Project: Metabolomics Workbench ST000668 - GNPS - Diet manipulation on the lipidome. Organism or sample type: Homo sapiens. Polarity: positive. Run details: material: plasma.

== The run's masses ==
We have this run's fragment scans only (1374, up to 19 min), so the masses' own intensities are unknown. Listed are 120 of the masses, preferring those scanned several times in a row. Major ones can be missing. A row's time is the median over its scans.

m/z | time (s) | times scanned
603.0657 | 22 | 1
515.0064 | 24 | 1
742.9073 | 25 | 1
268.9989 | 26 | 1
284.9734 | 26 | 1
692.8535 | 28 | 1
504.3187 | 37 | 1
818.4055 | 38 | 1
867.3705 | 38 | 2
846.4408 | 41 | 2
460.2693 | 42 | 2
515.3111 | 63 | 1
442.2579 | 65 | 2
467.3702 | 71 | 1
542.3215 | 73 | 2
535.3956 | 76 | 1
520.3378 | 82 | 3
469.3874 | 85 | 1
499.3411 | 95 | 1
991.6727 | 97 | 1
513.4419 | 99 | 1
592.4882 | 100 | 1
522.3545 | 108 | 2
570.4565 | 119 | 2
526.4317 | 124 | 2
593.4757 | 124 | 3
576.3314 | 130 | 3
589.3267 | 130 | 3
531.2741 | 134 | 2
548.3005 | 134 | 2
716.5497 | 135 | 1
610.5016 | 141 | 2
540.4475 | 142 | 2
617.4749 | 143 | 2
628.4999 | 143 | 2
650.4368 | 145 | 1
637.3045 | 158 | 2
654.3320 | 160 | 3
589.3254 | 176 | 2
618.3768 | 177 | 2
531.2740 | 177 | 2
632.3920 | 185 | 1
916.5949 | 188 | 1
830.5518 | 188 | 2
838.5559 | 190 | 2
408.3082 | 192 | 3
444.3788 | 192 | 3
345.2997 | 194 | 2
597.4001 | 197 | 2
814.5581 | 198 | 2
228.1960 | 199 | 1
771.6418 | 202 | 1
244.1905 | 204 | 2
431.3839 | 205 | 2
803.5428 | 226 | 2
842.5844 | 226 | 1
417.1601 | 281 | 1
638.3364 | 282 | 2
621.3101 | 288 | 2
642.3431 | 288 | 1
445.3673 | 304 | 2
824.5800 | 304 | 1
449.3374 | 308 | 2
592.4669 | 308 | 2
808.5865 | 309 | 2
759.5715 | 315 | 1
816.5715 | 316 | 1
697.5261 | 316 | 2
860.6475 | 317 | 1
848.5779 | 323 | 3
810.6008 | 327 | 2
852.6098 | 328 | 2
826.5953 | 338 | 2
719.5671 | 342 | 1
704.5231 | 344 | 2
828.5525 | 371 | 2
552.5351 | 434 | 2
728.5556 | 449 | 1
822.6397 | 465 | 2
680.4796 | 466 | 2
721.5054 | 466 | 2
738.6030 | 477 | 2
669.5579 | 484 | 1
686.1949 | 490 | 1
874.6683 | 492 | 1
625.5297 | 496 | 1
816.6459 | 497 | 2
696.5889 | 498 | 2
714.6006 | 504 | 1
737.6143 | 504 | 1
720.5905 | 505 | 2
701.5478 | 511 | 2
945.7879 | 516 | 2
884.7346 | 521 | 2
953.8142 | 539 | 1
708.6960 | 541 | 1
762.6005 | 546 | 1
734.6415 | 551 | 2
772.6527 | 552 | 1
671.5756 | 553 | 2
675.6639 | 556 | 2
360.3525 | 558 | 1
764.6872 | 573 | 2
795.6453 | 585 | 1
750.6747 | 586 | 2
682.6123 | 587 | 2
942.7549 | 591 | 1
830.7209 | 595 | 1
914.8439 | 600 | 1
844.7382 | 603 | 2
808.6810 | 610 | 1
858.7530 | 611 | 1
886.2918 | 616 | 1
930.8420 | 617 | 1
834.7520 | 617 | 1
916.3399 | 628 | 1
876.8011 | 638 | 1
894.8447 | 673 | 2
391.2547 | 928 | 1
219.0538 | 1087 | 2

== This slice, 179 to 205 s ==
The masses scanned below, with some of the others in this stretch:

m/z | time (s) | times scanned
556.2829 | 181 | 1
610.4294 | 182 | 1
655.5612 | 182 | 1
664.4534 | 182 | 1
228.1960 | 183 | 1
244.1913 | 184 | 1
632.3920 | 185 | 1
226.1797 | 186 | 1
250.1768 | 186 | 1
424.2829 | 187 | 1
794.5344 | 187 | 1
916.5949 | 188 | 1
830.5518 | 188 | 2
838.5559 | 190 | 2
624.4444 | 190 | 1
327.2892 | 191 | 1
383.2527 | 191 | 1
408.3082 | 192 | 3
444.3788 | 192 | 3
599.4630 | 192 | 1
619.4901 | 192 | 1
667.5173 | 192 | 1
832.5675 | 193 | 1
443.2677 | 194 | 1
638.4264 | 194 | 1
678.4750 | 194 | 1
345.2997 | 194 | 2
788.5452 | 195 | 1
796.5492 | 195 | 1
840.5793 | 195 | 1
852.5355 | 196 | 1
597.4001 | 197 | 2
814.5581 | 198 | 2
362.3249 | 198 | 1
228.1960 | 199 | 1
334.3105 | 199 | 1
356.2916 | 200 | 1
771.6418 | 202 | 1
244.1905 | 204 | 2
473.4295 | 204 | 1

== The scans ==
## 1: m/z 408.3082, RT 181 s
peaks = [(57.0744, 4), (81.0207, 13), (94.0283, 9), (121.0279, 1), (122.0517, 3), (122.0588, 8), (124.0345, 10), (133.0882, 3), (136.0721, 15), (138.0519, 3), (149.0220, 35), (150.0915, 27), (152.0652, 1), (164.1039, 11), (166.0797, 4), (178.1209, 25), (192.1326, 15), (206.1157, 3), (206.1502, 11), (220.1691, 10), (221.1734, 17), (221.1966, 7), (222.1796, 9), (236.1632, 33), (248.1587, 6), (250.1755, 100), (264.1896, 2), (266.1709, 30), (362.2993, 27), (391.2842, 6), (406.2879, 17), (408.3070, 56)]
Best ion formula, uncertain: C24H42NO4+. A better scan would help confirm this.

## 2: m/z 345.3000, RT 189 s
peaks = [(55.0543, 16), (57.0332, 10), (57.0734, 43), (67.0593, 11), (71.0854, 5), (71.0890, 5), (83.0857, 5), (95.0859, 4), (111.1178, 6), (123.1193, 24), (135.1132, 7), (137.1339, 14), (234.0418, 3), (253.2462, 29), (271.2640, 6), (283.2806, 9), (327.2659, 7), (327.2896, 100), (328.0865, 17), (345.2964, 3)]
The ion is C20H41O4+. A better scan would help confirm this.

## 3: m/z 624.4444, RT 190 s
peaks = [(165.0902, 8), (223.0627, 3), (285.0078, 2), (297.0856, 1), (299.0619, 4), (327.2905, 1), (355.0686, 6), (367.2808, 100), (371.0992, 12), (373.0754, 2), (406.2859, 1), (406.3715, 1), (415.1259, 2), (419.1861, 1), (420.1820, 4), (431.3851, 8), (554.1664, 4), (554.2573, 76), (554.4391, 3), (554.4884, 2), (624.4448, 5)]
Best ion formula, uncertain: C35H62NO8+. A better scan would help confirm this.

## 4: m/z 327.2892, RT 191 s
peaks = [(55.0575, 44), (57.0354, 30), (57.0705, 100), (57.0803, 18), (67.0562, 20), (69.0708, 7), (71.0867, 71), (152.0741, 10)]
Fragments with one fitting formula: 69.0708 C5H9+, 57.0705 C4H9+.

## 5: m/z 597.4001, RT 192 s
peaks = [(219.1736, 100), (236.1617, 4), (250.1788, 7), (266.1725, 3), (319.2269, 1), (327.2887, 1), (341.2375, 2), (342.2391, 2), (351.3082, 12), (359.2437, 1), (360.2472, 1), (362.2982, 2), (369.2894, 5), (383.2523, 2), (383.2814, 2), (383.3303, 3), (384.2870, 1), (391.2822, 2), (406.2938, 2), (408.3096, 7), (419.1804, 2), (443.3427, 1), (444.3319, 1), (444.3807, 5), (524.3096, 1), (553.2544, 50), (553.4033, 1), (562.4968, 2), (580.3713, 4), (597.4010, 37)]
Tentatively Cn1c(=O)n(Cc2cc(C(C)(C)C)c(O)c(C(C)(C)C)c2)c(=O)n(Cc2cc(C(C)(C)C)c(O)c(C(C)(C)C)c2)c1=O (C34H49N3O5, [M+NH4]+). Confidence 0.57.
Assigned peaks:
m/z 597.4010 C34H53N4O5+ (precursor)
m/z 580.3713 C34H50N3O5+ loss of NH3
m/z 408.3096 C24H42NO4+ loss of C10H11N3O
m/z 369.2894 C24H37N2O+
m/z 250.1788 C15H24NO2+
m/z 219.1736 C15H23O+
Possible structures for C34H49N3O5 [M+NH4]+ (probability):
Cn1c(=O)n(Cc2cc(C(C)(C)C)c(O)c(C(C)(C)C)c2)c(=O)n(Cc2cc(C(C)(C)C)c(O)c(C(C)(C)C)c2)c1=O: 0.57
none of these: 0.43

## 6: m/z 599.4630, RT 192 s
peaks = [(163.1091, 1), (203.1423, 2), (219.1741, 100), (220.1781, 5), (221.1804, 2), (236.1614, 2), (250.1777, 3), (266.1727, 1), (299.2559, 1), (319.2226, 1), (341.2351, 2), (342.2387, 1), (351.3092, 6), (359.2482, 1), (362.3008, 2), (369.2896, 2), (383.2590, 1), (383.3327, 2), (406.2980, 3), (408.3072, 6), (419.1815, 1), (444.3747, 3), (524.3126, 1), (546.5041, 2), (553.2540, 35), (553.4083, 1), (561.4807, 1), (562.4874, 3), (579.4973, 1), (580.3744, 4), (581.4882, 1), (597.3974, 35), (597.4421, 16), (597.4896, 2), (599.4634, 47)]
Best ion formula, uncertain: C36H64NaO5+. This ion alone may not settle the call. Confidence 0.77.
Assigned peaks:
m/z 599.4634 C36H64NaO5+ (precursor)
m/z 219.1741 C15H23O+

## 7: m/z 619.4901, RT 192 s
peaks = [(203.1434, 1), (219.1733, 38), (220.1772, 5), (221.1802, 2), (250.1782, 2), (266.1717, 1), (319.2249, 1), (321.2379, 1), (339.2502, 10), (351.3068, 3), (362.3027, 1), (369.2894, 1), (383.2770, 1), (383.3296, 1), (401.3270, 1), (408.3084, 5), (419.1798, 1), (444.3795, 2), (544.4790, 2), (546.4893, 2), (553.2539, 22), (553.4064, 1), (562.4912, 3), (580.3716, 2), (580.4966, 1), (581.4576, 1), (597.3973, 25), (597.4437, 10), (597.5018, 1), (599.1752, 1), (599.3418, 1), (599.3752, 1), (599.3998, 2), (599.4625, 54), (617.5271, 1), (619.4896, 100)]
Best ion formula, uncertain: C36H68NaO6+. This ion alone may not settle the call.

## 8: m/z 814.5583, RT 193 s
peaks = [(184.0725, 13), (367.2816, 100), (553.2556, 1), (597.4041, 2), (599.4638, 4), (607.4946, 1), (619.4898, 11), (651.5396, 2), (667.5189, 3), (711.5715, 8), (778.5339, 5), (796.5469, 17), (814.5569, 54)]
Best ion formula, uncertain: C44H81NO10P+. Confidence 0.69.
Assigned peaks:
m/z 814.5569 C44H81NO10P+ (precursor)
m/z 796.5469 C44H79NO9P+ loss of H2O
m/z 778.5339 C44H77NO8P+ loss of 2 H2O
m/z 619.4898 C38H67O6+ loss of C6H14NO4P
m/z 367.2816 C22H39O4+
m/z 184.0725 C5H15NO4P+

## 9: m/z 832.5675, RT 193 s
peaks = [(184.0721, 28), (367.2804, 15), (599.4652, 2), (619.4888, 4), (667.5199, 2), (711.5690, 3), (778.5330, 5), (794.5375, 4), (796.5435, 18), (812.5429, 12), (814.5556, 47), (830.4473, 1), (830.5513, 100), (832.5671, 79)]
Precursor loses H2O to 814.5556, 2 H2O to 796.5435.

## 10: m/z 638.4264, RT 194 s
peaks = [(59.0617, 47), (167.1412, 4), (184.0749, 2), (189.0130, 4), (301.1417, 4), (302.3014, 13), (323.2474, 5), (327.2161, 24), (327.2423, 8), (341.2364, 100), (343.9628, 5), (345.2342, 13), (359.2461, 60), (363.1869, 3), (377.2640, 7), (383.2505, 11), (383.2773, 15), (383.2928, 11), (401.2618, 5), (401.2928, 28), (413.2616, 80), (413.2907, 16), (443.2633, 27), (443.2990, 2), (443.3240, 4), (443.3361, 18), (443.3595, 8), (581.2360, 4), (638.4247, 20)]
Best ion formula, uncertain: C36H56N5O5+. This ion alone may not settle the call. Confidence 0.77.
Assigned peaks:
m/z 638.4247 C36H56N5O5+ (precursor)
m/z 443.3595 C23H47N4O4+ loss of C13H9NO
m/z 443.3361 C26H43N4O2+ loss of C10H13NO3
m/z 443.2633 C24H35N4O4+ loss of C12H21NO
m/z 413.2907 C24H37N4O2+
m/z 413.2616 C19H35N5O5+•
m/z 383.2505 C18H33N5O4+•
m/z 345.2342 C24H29N2+
m/z 341.2364 C22H31NO2+•
m/z 327.2423 C21H31N2O+
m/z 323.2474 C22H31N2+

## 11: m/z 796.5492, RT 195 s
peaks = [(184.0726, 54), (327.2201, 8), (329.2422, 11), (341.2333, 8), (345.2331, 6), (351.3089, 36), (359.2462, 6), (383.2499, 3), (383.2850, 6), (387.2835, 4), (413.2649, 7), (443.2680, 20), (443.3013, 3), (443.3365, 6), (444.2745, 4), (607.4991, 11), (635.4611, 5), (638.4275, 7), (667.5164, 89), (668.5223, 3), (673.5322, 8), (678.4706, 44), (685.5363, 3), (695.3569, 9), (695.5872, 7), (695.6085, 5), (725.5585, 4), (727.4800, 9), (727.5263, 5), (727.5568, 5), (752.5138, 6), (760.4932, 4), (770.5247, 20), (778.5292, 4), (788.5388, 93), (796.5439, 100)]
Best ion formula, uncertain: C44H79NO9P+.

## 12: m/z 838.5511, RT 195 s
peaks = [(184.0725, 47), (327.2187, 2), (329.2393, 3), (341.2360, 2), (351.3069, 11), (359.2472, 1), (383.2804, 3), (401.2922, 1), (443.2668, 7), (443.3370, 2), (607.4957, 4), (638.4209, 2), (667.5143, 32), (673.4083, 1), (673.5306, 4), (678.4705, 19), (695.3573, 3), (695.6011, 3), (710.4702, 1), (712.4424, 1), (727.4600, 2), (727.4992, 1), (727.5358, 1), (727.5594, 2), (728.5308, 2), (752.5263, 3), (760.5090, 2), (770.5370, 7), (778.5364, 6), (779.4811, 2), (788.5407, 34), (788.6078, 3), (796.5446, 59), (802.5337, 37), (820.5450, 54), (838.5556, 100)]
Precursor loses H2O to 820.5450, 2 H2O to 802.5337, C2H2O to 796.5446.

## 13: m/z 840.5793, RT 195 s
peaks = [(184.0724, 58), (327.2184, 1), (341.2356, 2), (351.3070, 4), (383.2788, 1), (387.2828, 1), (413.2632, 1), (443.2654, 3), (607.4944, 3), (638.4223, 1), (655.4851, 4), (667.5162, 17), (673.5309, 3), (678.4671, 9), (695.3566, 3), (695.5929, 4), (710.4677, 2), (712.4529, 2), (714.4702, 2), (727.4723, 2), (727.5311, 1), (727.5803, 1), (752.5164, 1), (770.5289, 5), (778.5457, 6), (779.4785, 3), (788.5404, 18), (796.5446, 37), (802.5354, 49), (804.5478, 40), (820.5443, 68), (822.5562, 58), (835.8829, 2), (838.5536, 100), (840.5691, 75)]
Best ion formula, uncertain: C46H83NO10P+.

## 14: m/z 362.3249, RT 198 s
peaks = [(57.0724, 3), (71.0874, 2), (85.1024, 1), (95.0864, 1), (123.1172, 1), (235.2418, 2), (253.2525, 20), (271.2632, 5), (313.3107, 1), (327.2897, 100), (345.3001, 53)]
Probably MG 17:0, C20H40O4, as [M+NH4]+. Confidence 0.83.
Assigned peaks:
m/z 345.3001 C20H41O4+ loss of NH3
m/z 327.2897 C20H39O3+ loss of H2O + NH3
m/z 271.2632 C17H35O2+ loss of C3H9NO2
m/z 253.2525 C17H33O+

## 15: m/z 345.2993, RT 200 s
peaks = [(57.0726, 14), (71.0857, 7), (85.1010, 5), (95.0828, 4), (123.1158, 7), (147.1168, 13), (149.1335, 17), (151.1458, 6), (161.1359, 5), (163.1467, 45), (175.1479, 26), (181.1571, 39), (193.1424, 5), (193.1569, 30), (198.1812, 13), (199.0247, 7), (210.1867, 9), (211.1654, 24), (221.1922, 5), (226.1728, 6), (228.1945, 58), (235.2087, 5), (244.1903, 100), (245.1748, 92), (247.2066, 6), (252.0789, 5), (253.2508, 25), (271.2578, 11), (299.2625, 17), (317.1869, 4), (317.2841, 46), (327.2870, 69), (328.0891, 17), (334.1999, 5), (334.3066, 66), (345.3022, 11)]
Elutes with scan 14, and the two masses fit one molecule, C20H40O4, as [M+NH4]+ there and [M+H]+ here. The ion is then C20H41O4+.

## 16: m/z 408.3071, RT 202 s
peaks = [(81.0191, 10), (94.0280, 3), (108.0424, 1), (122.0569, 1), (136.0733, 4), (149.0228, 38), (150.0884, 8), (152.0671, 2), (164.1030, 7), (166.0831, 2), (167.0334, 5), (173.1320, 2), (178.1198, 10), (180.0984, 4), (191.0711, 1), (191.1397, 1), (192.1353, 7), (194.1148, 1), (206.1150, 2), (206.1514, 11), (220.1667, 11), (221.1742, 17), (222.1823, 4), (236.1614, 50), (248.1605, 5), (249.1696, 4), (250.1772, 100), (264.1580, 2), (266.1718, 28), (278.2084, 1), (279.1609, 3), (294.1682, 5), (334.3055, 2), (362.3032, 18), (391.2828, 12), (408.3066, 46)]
Best ion formula, uncertain: C24H42NO4+. A better scan would help confirm this. Much of the strong signal is not assigned to this ion.

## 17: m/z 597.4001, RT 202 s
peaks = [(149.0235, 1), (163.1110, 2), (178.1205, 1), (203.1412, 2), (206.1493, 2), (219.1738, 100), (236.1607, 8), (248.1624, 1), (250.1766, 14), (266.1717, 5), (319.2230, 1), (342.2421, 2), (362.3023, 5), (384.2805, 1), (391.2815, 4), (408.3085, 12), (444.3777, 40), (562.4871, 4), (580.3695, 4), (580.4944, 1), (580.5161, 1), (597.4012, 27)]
Tentatively Cn1c(=O)n(Cc2cc(C(C)(C)C)c(O)c(C(C)(C)C)c2)c(=O)n(Cc2cc(C(C)(C)C)c(O)c(C(C)(C)C)c2)c1=O (C34H49N3O5, [M+NH4]+). A better scan would help confirm this. Confidence 0.56.
Assigned peaks:
m/z 597.4012 C34H53N4O5+ (precursor)
m/z 408.3085 C24H42NO4+ loss of C10H11N3O
m/z 362.3023 C18H40N3O4+
m/z 266.1717 C10H24N3O5+
m/z 250.1766 C10H24N3O4+
m/z 236.1607 C9H22N3O4+
m/z 219.1738 C15H23O+
Possible structures for C34H49N3O5 [M+NH4]+ (probability):
Cn1c(=O)n(Cc2cc(C(C)(C)C)c(O)c(C(C)(C)C)c2)c(=O)n(Cc2cc(C(C)(C)C)c(O)c(C(C)(C)C)c2)c1=O: 0.56
none of these: 0.44

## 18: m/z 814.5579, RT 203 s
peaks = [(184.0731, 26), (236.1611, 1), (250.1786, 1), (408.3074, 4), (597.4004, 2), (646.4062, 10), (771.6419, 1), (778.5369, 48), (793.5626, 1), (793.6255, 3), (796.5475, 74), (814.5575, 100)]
Best ion formula, uncertain: C44H81NO10P+. Confidence 0.83. Class: Glycerophospholipids.
Assigned peaks:
m/z 814.5575 C44H81NO10P+ (precursor)
m/z 796.5475 C44H79NO9P+ loss of H2O
m/z 778.5369 C44H77NO8P+ loss of 2 H2O
m/z 646.4062 C33H61NO9P+ loss of C11H20O
m/z 184.0731 C5H15NO4P+

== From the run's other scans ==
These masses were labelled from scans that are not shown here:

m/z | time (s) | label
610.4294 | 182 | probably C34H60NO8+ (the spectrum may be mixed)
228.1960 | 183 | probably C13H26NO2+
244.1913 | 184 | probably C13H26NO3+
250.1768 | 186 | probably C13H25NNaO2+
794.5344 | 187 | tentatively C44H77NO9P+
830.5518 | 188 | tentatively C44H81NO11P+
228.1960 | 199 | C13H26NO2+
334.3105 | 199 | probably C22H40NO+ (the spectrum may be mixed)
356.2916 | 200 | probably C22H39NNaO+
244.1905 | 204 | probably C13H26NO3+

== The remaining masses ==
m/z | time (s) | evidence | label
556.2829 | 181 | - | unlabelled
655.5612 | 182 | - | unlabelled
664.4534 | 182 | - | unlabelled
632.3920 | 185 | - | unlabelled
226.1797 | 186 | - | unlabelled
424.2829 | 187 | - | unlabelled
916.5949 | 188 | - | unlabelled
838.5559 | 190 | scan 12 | unlabelled
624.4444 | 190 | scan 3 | tentatively C35H62NO8+
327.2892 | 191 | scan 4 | unlabelled
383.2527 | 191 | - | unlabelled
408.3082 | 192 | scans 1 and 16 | tentatively C24H42NO4+
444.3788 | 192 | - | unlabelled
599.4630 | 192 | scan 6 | tentatively C36H64NaO5+
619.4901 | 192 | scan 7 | tentatively C36H68NaO6+
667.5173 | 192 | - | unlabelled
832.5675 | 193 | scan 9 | unlabelled
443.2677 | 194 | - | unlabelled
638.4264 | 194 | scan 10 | tentatively C36H56N5O5+
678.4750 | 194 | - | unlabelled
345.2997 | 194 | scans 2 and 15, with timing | probably [M+H]+ of the molecule that gives 362.3249 (likely MG 17:0)
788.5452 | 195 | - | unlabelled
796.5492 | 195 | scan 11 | tentatively C44H79NO9P+
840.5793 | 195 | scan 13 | tentatively C46H83NO10P+
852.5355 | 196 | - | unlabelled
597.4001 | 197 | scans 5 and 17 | tentatively Cn1c(=O)n(Cc2cc(C(C)(C)C)c(O)c(C(C)(C)C)c2)c(=O)n(Cc2cc(C(C)(C)C)c(O)c(C(C)(C)C)c2)c1=O, C34H49N3O5 [M+NH4]+, usually a lab contaminant
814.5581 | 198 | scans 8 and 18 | tentatively C44H81NO10P+
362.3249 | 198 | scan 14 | likely MG 17:0, C20H40O4 [M+NH4]+
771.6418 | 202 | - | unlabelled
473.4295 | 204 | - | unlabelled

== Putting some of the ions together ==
- At 198 s, 2 masses probably come from one molecule, likely MG 17:0 (C20H40O4): 362.3249 [M+NH4]+ and 345.2997 [M+H]+.